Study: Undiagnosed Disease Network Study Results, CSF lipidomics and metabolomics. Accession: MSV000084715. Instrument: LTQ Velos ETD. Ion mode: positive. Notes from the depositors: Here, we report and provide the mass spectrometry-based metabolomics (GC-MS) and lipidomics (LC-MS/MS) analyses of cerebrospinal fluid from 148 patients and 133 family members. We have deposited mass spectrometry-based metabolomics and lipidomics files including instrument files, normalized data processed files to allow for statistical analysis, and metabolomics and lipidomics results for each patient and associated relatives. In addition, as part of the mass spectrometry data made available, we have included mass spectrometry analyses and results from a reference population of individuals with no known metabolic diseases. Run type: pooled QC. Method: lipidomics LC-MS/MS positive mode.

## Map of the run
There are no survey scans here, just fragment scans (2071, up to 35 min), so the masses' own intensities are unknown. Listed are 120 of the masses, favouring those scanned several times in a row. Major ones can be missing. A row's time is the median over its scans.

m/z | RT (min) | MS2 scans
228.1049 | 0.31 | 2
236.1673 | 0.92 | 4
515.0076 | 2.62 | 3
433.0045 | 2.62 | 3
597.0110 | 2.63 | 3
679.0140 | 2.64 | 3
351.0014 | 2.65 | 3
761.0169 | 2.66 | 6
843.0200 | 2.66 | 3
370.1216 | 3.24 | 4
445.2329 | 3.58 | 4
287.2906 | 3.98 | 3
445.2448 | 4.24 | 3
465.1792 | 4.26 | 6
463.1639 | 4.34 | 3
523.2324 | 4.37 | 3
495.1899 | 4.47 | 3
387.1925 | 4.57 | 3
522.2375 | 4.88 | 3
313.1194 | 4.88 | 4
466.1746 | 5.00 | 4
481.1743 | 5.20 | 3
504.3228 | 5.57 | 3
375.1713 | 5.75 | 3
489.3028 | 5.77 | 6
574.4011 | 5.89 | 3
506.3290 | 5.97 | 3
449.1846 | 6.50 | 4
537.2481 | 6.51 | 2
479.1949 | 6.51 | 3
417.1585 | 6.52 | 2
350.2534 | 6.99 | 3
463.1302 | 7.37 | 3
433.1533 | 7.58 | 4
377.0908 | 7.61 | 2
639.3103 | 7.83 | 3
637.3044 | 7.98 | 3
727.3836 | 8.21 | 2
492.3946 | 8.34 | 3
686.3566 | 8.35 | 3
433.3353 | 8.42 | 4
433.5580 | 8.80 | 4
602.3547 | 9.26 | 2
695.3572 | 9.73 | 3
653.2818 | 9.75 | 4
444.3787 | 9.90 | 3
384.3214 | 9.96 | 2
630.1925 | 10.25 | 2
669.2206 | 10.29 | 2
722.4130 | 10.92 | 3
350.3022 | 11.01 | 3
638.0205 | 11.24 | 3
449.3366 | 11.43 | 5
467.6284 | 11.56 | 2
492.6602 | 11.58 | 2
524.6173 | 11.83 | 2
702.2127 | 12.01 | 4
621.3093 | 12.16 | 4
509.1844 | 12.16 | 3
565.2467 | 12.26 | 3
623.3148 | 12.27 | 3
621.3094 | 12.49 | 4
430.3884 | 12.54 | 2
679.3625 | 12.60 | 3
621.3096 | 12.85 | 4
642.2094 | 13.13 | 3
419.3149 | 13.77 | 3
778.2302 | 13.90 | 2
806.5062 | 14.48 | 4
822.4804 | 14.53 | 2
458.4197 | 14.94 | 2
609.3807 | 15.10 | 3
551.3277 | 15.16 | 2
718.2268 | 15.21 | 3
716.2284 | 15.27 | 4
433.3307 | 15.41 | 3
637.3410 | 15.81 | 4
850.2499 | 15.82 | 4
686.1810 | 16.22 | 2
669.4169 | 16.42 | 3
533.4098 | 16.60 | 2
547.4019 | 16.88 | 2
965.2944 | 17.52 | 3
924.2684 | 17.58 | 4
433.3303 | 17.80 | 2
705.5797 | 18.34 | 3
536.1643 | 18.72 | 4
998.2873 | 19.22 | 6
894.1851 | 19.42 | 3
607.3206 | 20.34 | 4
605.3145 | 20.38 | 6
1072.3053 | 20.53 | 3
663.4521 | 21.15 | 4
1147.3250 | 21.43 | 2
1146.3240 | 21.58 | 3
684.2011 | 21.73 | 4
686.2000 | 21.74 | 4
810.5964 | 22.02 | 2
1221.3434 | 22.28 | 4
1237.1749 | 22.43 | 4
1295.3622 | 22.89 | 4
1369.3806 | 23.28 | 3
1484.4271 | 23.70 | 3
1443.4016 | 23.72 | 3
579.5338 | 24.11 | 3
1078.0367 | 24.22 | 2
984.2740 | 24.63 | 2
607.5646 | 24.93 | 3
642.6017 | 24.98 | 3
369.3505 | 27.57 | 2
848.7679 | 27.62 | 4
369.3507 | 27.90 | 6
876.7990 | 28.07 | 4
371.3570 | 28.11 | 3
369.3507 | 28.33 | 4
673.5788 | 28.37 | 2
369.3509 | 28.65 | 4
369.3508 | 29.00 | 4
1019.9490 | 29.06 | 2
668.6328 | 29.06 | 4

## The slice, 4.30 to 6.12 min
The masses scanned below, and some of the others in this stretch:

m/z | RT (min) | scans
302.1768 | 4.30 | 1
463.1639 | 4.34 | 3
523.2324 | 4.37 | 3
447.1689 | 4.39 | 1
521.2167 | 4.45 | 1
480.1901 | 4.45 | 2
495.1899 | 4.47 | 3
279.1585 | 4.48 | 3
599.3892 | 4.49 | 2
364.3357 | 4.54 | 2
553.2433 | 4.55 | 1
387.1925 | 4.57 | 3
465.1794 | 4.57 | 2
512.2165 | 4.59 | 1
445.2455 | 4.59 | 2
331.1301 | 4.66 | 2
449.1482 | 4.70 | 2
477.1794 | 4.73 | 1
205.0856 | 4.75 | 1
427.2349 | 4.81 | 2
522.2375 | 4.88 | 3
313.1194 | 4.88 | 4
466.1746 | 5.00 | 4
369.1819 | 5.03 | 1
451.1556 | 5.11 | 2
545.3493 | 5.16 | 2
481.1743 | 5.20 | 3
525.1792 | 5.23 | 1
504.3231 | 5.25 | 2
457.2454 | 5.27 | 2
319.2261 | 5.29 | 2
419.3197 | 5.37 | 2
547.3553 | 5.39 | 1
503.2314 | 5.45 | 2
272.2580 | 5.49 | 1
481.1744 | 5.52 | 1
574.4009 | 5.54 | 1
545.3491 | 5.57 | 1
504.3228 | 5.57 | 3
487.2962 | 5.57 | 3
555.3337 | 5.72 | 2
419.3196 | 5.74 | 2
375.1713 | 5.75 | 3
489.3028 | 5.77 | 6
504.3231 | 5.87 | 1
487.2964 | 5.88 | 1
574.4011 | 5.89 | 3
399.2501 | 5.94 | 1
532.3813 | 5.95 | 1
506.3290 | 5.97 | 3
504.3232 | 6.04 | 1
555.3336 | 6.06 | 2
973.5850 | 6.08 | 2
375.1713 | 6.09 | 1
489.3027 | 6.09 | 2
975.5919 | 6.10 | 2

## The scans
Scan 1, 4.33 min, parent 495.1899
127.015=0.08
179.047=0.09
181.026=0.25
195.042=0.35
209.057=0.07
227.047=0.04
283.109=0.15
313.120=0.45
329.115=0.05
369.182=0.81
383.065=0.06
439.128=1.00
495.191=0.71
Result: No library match. Ranked ion formulas (unconfirmed): C21H37O9P2+, score 0.84. If right, neutral C21H36O9P2, [M+H]+. Assuming C21H37O9P2+: assigned product ions: 439.128 C17H29O9P2+, 383.065 C13H21O9P2+, 369.182 C19H30O5P+, 329.115 C15H22O6P+, 313.120 C15H22O5P+, 283.109 C14H20O4P+, 227.047 C10H12O4P+, 209.057 C7H14O5P+, 195.042 C6H12O5P+, 181.026 C5H10O5P+, 179.047 C6H12O4P+, 127.015 C2H8O4P+. Mass differences fit C4H8 to 439.128.

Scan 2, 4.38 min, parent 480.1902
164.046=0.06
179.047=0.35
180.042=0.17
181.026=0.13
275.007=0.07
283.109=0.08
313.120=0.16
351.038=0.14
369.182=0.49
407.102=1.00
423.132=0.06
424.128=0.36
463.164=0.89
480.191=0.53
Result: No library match. No formula scored well. Mass differences fit NH3 to 463.164, C4H8 to 424.128.

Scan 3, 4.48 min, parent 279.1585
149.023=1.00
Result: [M+H]+ of C16H22O4; a weak lead is Dibutyl phthalate, CCCCOC(=O)c1ccccc1C(=O)OCCCC or something close to it. Class: Benzene and substituted derivatives.
Peak formulas, by exact mass: 149.023 C8H5O3+

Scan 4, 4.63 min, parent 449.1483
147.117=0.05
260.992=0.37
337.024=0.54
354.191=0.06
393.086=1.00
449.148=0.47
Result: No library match. No formula scored well. Mass differences fit C4H8 to 393.086. Small ions: 147.117 C11H15+.

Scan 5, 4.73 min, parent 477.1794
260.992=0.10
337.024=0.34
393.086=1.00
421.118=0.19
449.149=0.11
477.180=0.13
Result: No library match. Ranked ion formulas (unconfirmed): C21H35O8P2+, score 0.45; C22H29N4O6S+, score 0.26. Mass differences fit C2H4 to 449.149, C4H8 to 421.118.

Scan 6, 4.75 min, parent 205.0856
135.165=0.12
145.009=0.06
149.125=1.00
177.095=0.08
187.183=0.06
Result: Ion formula probably C12H13O3+. This scan alone may not settle the call. Some main peaks are unassigned, so the spectrum may be mixed.

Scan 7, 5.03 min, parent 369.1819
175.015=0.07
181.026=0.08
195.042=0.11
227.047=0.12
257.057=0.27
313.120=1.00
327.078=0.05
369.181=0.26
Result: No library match. Ranked ion formulas (unconfirmed): C19H30O5P+, score 0.67; C24H26NaO2+, score 0.08. If right, neutral C19H29O5P, [M+H]+. Assuming C19H30O5P+: peaks explained: 313.120 C15H22O5P+, 257.057 C11H14O5P+, 227.047 C10H12O4P+, 195.042 C6H12O5P+, 181.026 C5H10O5P+, 175.015 C6H8O4P+. Mass differences fit C4H8 to 313.120.

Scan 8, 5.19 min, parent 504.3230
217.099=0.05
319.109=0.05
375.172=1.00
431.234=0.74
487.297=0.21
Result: Ion formula probably C29H47NO4P+.
Peak formulas, by exact mass: 487.297 C29H44O4P+ loss of NH3 | 431.234 C25H36O4P+ loss of C4H11N | 375.172 C21H28O4P+ | 319.109 C17H20O4P+ | 217.099 C10H18O3P+
Possible structures for C29H43O4P [M+NH4]+ (probability): CC(C)(C)c1cc2c(c(C(C)(C)C)c1)OP(=O)(O)Oc1c(cc(C(C)(C)C)cc1C(C)(C)C)C2 47% | none of these 53%

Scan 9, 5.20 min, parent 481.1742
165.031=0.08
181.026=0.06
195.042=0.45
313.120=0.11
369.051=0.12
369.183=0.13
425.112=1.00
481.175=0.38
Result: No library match. Ranked ion formulas (unconfirmed): C20H35O9P2+, score 0.45; C25H31NaO6P+, score 0.21. Mass differences fit C4H8 to 425.112.

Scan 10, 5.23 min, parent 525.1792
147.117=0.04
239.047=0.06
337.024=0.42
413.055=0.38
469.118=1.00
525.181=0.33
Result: Ion formula probably C25H35O8P2+.
Peak formulas, by exact mass: 525.181 C25H35O8P2+ precursor | 469.118 C21H27O8P2+ loss of C4H8 | 413.055 C17H19O8P2+ | 337.024 C11H15O8P2+ | 239.047 C11H12O4P+ | 147.117 C11H15+
Possible structures for C25H34O8P2 [M+H]+ (probability): CC(C)(C)c1ccc(OP2(=O)OCC3(COP(=O)(Oc4ccccc4)OC3)CO2)c(C(C)(C)C)c1 (in silico) 13% | none of these 87%

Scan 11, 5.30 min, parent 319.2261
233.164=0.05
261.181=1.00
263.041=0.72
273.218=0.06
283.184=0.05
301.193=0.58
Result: Ion formula C20H31O3+; adduct and structure open. This scan alone may not settle the call. Some main peaks are unassigned, so the spectrum may be mixed.

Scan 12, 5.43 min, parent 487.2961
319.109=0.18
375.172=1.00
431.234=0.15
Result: [M+H]+ of C29H43O4P; best candidate, uncertain: CC(C)(C)c1cc2c(c(C(C)(C)C)c1)OP(=O)(O)Oc1c(cc(C(C)(C)C)cc1C(C)(C)C)C2. Class: Organic phosphoric acids and derivatives.
Peak formulas, by exact mass: 431.234 C25H36O4P+ loss of C4H8 | 375.172 C21H28O4P+ | 319.109 C17H20O4P+
Possible structures for C29H43O4P [M+H]+ (probability): CC(C)(C)c1cc2c(c(C(C)(C)C)c1)OP(=O)(O)Oc1c(cc(C(C)(C)C)cc1C(C)(C)C)C2 54% | CC(C)(C)c1ccc2c(C(C)(C)C)c1Cc1c(C(C)(C)C)ccc(c1C(C)(C)C)OP(=O)(O)O2 4% | COP1(=O)Oc2c(cc(C(C)(C)C)cc2C(C)(C)C)-c2cc(C(C)(C)C)cc(C(C)(C)C)c2O1 4% | CC(C)(C)c1cc2c(c(C(C)(C)C)c1)Cc1c(cc(C(C)(C)C)cc1C(C)(C)C)OP(=O)(O)O2 4% | none of these 34%

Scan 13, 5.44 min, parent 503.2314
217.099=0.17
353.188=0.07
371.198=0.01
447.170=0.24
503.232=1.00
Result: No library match. Ranked ion formulas (unconfirmed): C24H41O7P2+, score 0.81. If right, neutral C24H40O7P2, [M+H]+. Assuming C24H41O7P2+: assigned ions: 447.170 C20H33O7P2+, 353.188 C19H30O4P+, 217.099 C10H18O3P+. Mass differences fit C4H8 to 447.170.

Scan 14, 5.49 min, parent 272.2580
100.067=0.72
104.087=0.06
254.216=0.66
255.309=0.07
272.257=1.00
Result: Ion formula C16H34NO2+; adduct and structure open. Some main peaks are unassigned, so the spectrum may be mixed.

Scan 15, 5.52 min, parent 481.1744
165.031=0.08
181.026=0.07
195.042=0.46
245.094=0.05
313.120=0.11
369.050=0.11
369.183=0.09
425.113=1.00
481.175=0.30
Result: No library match. Ranked ion formulas (unconfirmed): C20H35O9P2+, score 0.40; C25H31NaO6P+, score 0.16. Mass differences fit C4H8 to 425.113.

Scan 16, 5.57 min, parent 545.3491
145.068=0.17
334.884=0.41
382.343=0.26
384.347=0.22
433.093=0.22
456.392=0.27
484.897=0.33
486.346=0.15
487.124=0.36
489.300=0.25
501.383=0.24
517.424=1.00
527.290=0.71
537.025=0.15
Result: Ion formula probably C31H50N2O4P+. This ion alone may not settle the call. Some main peaks are unassigned, so the spectrum may be mixed.

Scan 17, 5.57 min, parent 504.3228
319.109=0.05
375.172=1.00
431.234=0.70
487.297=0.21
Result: Ion formula probably C29H47NO4P+.
Peak formulas, by exact mass: 487.297 C29H44O4P+ loss of NH3 | 431.234 C25H36O4P+ loss of C4H11N | 375.172 C21H28O4P+ | 319.109 C17H20O4P+
Possible structures for C29H43O4P [M+NH4]+ (probability): CC(C)(C)c1cc2c(c(C(C)(C)C)c1)OP(=O)(O)Oc1c(cc(C(C)(C)C)cc1C(C)(C)C)C2 47% | none of these 53%

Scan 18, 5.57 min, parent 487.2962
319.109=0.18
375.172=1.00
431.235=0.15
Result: [M+H]+ of C29H43O4P; best candidate, uncertain: CC(C)(C)c1cc2c(c(C(C)(C)C)c1)OP(=O)(O)Oc1c(cc(C(C)(C)C)cc1C(C)(C)C)C2. Class: Organic phosphoric acids and derivatives.
Peak formulas, by exact mass: 431.235 C25H36O4P+ loss of C4H8 | 375.172 C21H28O4P+ | 319.109 C17H20O4P+
Possible structures for C29H43O4P [M+H]+ (probability): CC(C)(C)c1cc2c(c(C(C)(C)C)c1)OP(=O)(O)Oc1c(cc(C(C)(C)C)cc1C(C)(C)C)C2 54% | CC(C)(C)c1ccc2c(C(C)(C)C)c1Cc1c(C(C)(C)C)ccc(c1C(C)(C)C)OP(=O)(O)O2 4% | COP1(=O)Oc2c(cc(C(C)(C)C)cc2C(C)(C)C)-c2cc(C(C)(C)C)cc(C(C)(C)C)c2O1 4% | CC(C)(C)c1cc2c(c(C(C)(C)C)c1)Cc1c(cc(C(C)(C)C)cc1C(C)(C)C)OP(=O)(O)O2 4% | none of these 34%

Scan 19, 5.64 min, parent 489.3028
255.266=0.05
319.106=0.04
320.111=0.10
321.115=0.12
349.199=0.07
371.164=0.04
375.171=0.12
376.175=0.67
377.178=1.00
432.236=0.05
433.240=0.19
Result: Ion formula probably C29H44O4P+. What was isolated is the M+2 isotope of that ion.

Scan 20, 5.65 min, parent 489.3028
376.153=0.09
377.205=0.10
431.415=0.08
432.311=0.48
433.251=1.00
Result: Ion formula probably C29H44O4P+. What was isolated is the M+2 isotope of that ion.

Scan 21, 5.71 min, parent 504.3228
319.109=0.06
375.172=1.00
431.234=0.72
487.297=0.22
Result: Ion formula probably C29H47NO4P+.
Peak formulas, by exact mass: 487.297 C29H44O4P+ loss of NH3 | 431.234 C25H36O4P+ loss of C4H11N | 375.172 C21H28O4P+ | 319.109 C17H20O4P+
Possible structures for C29H43O4P [M+NH4]+ (probability): CC(C)(C)c1cc2c(c(C(C)(C)C)c1)OP(=O)(O)Oc1c(cc(C(C)(C)C)cc1C(C)(C)C)C2 47% | none of these 53%

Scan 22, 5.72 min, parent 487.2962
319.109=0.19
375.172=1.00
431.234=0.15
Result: [M+H]+ of C29H43O4P; best candidate, uncertain: CC(C)(C)c1cc2c(c(C(C)(C)C)c1)OP(=O)(O)Oc1c(cc(C(C)(C)C)cc1C(C)(C)C)C2. Class: Organic phosphoric acids and derivatives.
Peak formulas, by exact mass: 431.234 C25H36O4P+ loss of C4H8 | 375.172 C21H28O4P+ | 319.109 C17H20O4P+
Possible structures for C29H43O4P [M+H]+ (probability): CC(C)(C)c1cc2c(c(C(C)(C)C)c1)OP(=O)(O)Oc1c(cc(C(C)(C)C)cc1C(C)(C)C)C2 54% | CC(C)(C)c1ccc2c(C(C)(C)C)c1Cc1c(C(C)(C)C)ccc(c1C(C)(C)C)OP(=O)(O)O2 4% | COP1(=O)Oc2c(cc(C(C)(C)C)cc2C(C)(C)C)-c2cc(C(C)(C)C)cc(C(C)(C)C)c2O1 4% | CC(C)(C)c1cc2c(c(C(C)(C)C)c1)Cc1c(cc(C(C)(C)C)cc1C(C)(C)C)OP(=O)(O)O2 4% | none of these 34%

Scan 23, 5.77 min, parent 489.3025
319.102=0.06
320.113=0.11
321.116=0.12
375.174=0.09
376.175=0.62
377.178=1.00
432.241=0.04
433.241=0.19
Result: Ion formula probably C29H44O4P+. What was isolated is the M+2 isotope of that ion.

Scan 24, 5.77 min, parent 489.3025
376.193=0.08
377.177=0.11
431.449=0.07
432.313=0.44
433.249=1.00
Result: C29H44O4P+; most likely C29H43O4P as [M+H]+. No structure assigned. What was isolated is the M+2 isotope of that ion.

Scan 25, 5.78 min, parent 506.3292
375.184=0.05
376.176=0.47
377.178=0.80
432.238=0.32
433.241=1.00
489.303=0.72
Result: Ion formula probably C29H47NO4P+. What was isolated is the M+2 isotope of that ion.

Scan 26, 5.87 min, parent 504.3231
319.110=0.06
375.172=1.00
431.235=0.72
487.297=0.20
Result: Ion formula probably C29H47NO4P+.
Peak formulas, by exact mass: 487.297 C29H44O4P+ loss of NH3 | 431.235 C25H36O4P+ loss of C4H11N | 375.172 C21H28O4P+ | 319.110 C17H20O4P+
Possible structures for C29H43O4P [M+NH4]+ (probability): CC(C)(C)c1cc2c(c(C(C)(C)C)c1)OP(=O)(O)Oc1c(cc(C(C)(C)C)cc1C(C)(C)C)C2 47% | none of these 53%

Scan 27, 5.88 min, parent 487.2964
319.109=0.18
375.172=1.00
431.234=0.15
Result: [M+H]+ of C29H43O4P; best candidate, uncertain: CC(C)(C)c1cc2c(c(C(C)(C)C)c1)OP(=O)(O)Oc1c(cc(C(C)(C)C)cc1C(C)(C)C)C2. Class: Organic phosphoric acids and derivatives.
Peak formulas, by exact mass: 431.234 C25H36O4P+ loss of C4H8 | 375.172 C21H28O4P+ | 319.109 C17H20O4P+
Possible structures for C29H43O4P [M+H]+ (probability): CC(C)(C)c1cc2c(c(C(C)(C)C)c1)OP(=O)(O)Oc1c(cc(C(C)(C)C)cc1C(C)(C)C)C2 54% | CC(C)(C)c1ccc2c(C(C)(C)C)c1Cc1c(C(C)(C)C)ccc(c1C(C)(C)C)OP(=O)(O)O2 4% | COP1(=O)Oc2c(cc(C(C)(C)C)cc2C(C)(C)C)-c2cc(C(C)(C)C)cc(C(C)(C)C)c2O1 4% | CC(C)(C)c1cc2c(c(C(C)(C)C)c1)Cc1c(cc(C(C)(C)C)cc1C(C)(C)C)OP(=O)(O)O2 4% | none of these 34%

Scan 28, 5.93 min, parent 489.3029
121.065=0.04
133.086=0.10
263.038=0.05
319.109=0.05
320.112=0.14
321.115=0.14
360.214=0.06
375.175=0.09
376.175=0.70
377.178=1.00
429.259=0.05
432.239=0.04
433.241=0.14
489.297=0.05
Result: Ion formula probably C29H44O4P+. What was isolated is the M+2 isotope of that ion.

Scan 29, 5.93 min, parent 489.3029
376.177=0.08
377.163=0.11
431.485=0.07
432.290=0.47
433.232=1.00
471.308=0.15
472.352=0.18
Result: Ion formula probably C29H44O4P+. What was isolated is the M+2 isotope of that ion.

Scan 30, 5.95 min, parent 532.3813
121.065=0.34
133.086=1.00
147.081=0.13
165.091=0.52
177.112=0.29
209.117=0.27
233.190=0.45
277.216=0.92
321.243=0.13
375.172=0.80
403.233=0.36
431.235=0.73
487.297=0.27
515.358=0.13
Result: Likely CC(C)(C)CC(C)(C)c1ccc(OCCOCCOCCOCCOCCOCCOCCO)cc1 (C28H50O8, [M+NH4]+). Class: Benzene and substituted derivatives.
Peak formulas, by exact mass: 515.358 C28H51O8+ loss of NH3 | 403.233 C20H35O8+ | 277.216 C18H29O2+ | 233.190 C16H25O+ | 209.117 C12H17O3+ | 165.091 C10H13O2+ | 147.081 C10H11O+ | 121.065 C8H9O+
Possible structures for C28H50O8 [M+NH4]+ (probability): CC(C)(C)CC(C)(C)c1ccc(OCCOCCOCCOCCOCCOCCOCCO)cc1 73% | none of these 27%

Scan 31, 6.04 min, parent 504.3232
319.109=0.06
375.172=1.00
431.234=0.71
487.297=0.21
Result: Ion formula probably C29H47NO4P+.
Peak formulas, by exact mass: 487.297 C29H44O4P+ loss of NH3 | 431.234 C25H36O4P+ loss of C4H11N | 375.172 C21H28O4P+ | 319.109 C17H20O4P+
Possible structures for C29H43O4P [M+NH4]+ (probability): CC(C)(C)c1cc2c(c(C(C)(C)C)c1)OP(=O)(O)Oc1c(cc(C(C)(C)C)cc1C(C)(C)C)C2 47% | none of these 53%

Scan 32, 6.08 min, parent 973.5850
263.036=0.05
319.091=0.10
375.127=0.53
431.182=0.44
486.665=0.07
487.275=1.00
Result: Ion formula probably C58H87O8P2+. This scan alone may not settle the call.
Peak formulas, by exact mass: 375.127 C20H25O3P2+

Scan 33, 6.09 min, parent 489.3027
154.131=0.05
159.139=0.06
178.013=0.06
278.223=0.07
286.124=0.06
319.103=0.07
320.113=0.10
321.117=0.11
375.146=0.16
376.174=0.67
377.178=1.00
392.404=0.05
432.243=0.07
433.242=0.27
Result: Ion formula probably C29H44O4P+. What was isolated is the M+2 isotope of that ion.

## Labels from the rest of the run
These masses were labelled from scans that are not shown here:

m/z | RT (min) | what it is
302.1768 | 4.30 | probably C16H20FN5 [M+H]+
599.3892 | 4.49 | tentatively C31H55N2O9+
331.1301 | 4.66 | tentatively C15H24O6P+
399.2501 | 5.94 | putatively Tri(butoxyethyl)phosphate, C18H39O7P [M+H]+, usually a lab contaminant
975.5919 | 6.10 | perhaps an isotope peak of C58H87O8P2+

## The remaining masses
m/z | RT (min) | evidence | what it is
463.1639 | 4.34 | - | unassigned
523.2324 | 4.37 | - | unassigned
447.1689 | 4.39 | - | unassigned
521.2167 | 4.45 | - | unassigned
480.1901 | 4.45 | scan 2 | unassigned
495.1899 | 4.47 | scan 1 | unassigned
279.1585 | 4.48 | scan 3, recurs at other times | tentatively Dibutyl phthalate or an isomer, C16H22O4 [M+H]+, usually a lab contaminant (perhaps background, or a peak's tail)
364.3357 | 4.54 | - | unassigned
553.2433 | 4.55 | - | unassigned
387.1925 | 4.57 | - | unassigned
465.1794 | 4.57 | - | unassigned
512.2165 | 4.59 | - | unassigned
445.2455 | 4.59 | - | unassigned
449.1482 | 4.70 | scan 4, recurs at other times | unassigned (perhaps background, or a peak's tail)
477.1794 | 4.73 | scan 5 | unassigned
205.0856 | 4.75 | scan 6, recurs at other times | tentatively C12H13O3+ (the spectrum may be mixed) (perhaps background, or a peak's tail)
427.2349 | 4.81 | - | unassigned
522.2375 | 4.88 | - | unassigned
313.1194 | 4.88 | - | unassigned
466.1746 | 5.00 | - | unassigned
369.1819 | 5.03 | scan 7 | unassigned
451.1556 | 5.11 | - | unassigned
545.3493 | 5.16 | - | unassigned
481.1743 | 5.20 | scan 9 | unassigned
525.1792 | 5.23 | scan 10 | tentatively C25H35O8P2+
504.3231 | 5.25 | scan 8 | tentatively C29H47NO4P+
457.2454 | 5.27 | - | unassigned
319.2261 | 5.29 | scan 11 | probably C20H31O3+ (the spectrum may be mixed)
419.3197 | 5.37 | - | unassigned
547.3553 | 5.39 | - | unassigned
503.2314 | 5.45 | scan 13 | unassigned
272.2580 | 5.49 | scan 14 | probably C16H34NO2+ (the spectrum may be mixed)
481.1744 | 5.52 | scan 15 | unassigned
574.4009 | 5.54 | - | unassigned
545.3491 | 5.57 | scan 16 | tentatively C31H50N2O4P+ (the spectrum may be mixed)
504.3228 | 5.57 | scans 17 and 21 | tentatively C29H47NO4P+
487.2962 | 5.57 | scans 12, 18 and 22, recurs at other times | tentatively CC(C)(C)c1cc2c(c(C(C)(C)C)c1)OP(=O)(O)Oc1c(cc(C(C)(C)C)cc1C(C)(C)C)C2, C29H43O4P [M+H]+, usually a lab contaminant (perhaps background, or a peak's tail)
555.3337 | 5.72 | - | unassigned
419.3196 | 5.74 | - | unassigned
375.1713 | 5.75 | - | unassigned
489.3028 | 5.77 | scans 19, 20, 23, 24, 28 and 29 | perhaps an isotope peak of C29H44O4P+
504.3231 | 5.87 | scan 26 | tentatively C29H47NO4P+
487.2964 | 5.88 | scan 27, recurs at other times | tentatively CC(C)(C)c1cc2c(c(C(C)(C)C)c1)OP(=O)(O)Oc1c(cc(C(C)(C)C)cc1C(C)(C)C)C2, C29H43O4P [M+H]+, usually a lab contaminant (perhaps background, or a peak's tail)
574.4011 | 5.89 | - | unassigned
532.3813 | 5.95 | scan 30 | likely CC(C)(C)CC(C)(C)c1ccc(OCCOCCOCCOCCOCCOCCOCCO)cc1, C28H50O8 [M+NH4]+, usually a lab contaminant
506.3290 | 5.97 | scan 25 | perhaps an isotope peak of C29H47NO4P+
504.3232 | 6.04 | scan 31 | tentatively C29H47NO4P+
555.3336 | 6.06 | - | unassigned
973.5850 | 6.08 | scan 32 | tentatively C58H87O8P2+
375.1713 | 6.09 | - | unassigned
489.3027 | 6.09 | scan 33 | perhaps an isotope peak of C29H44O4P+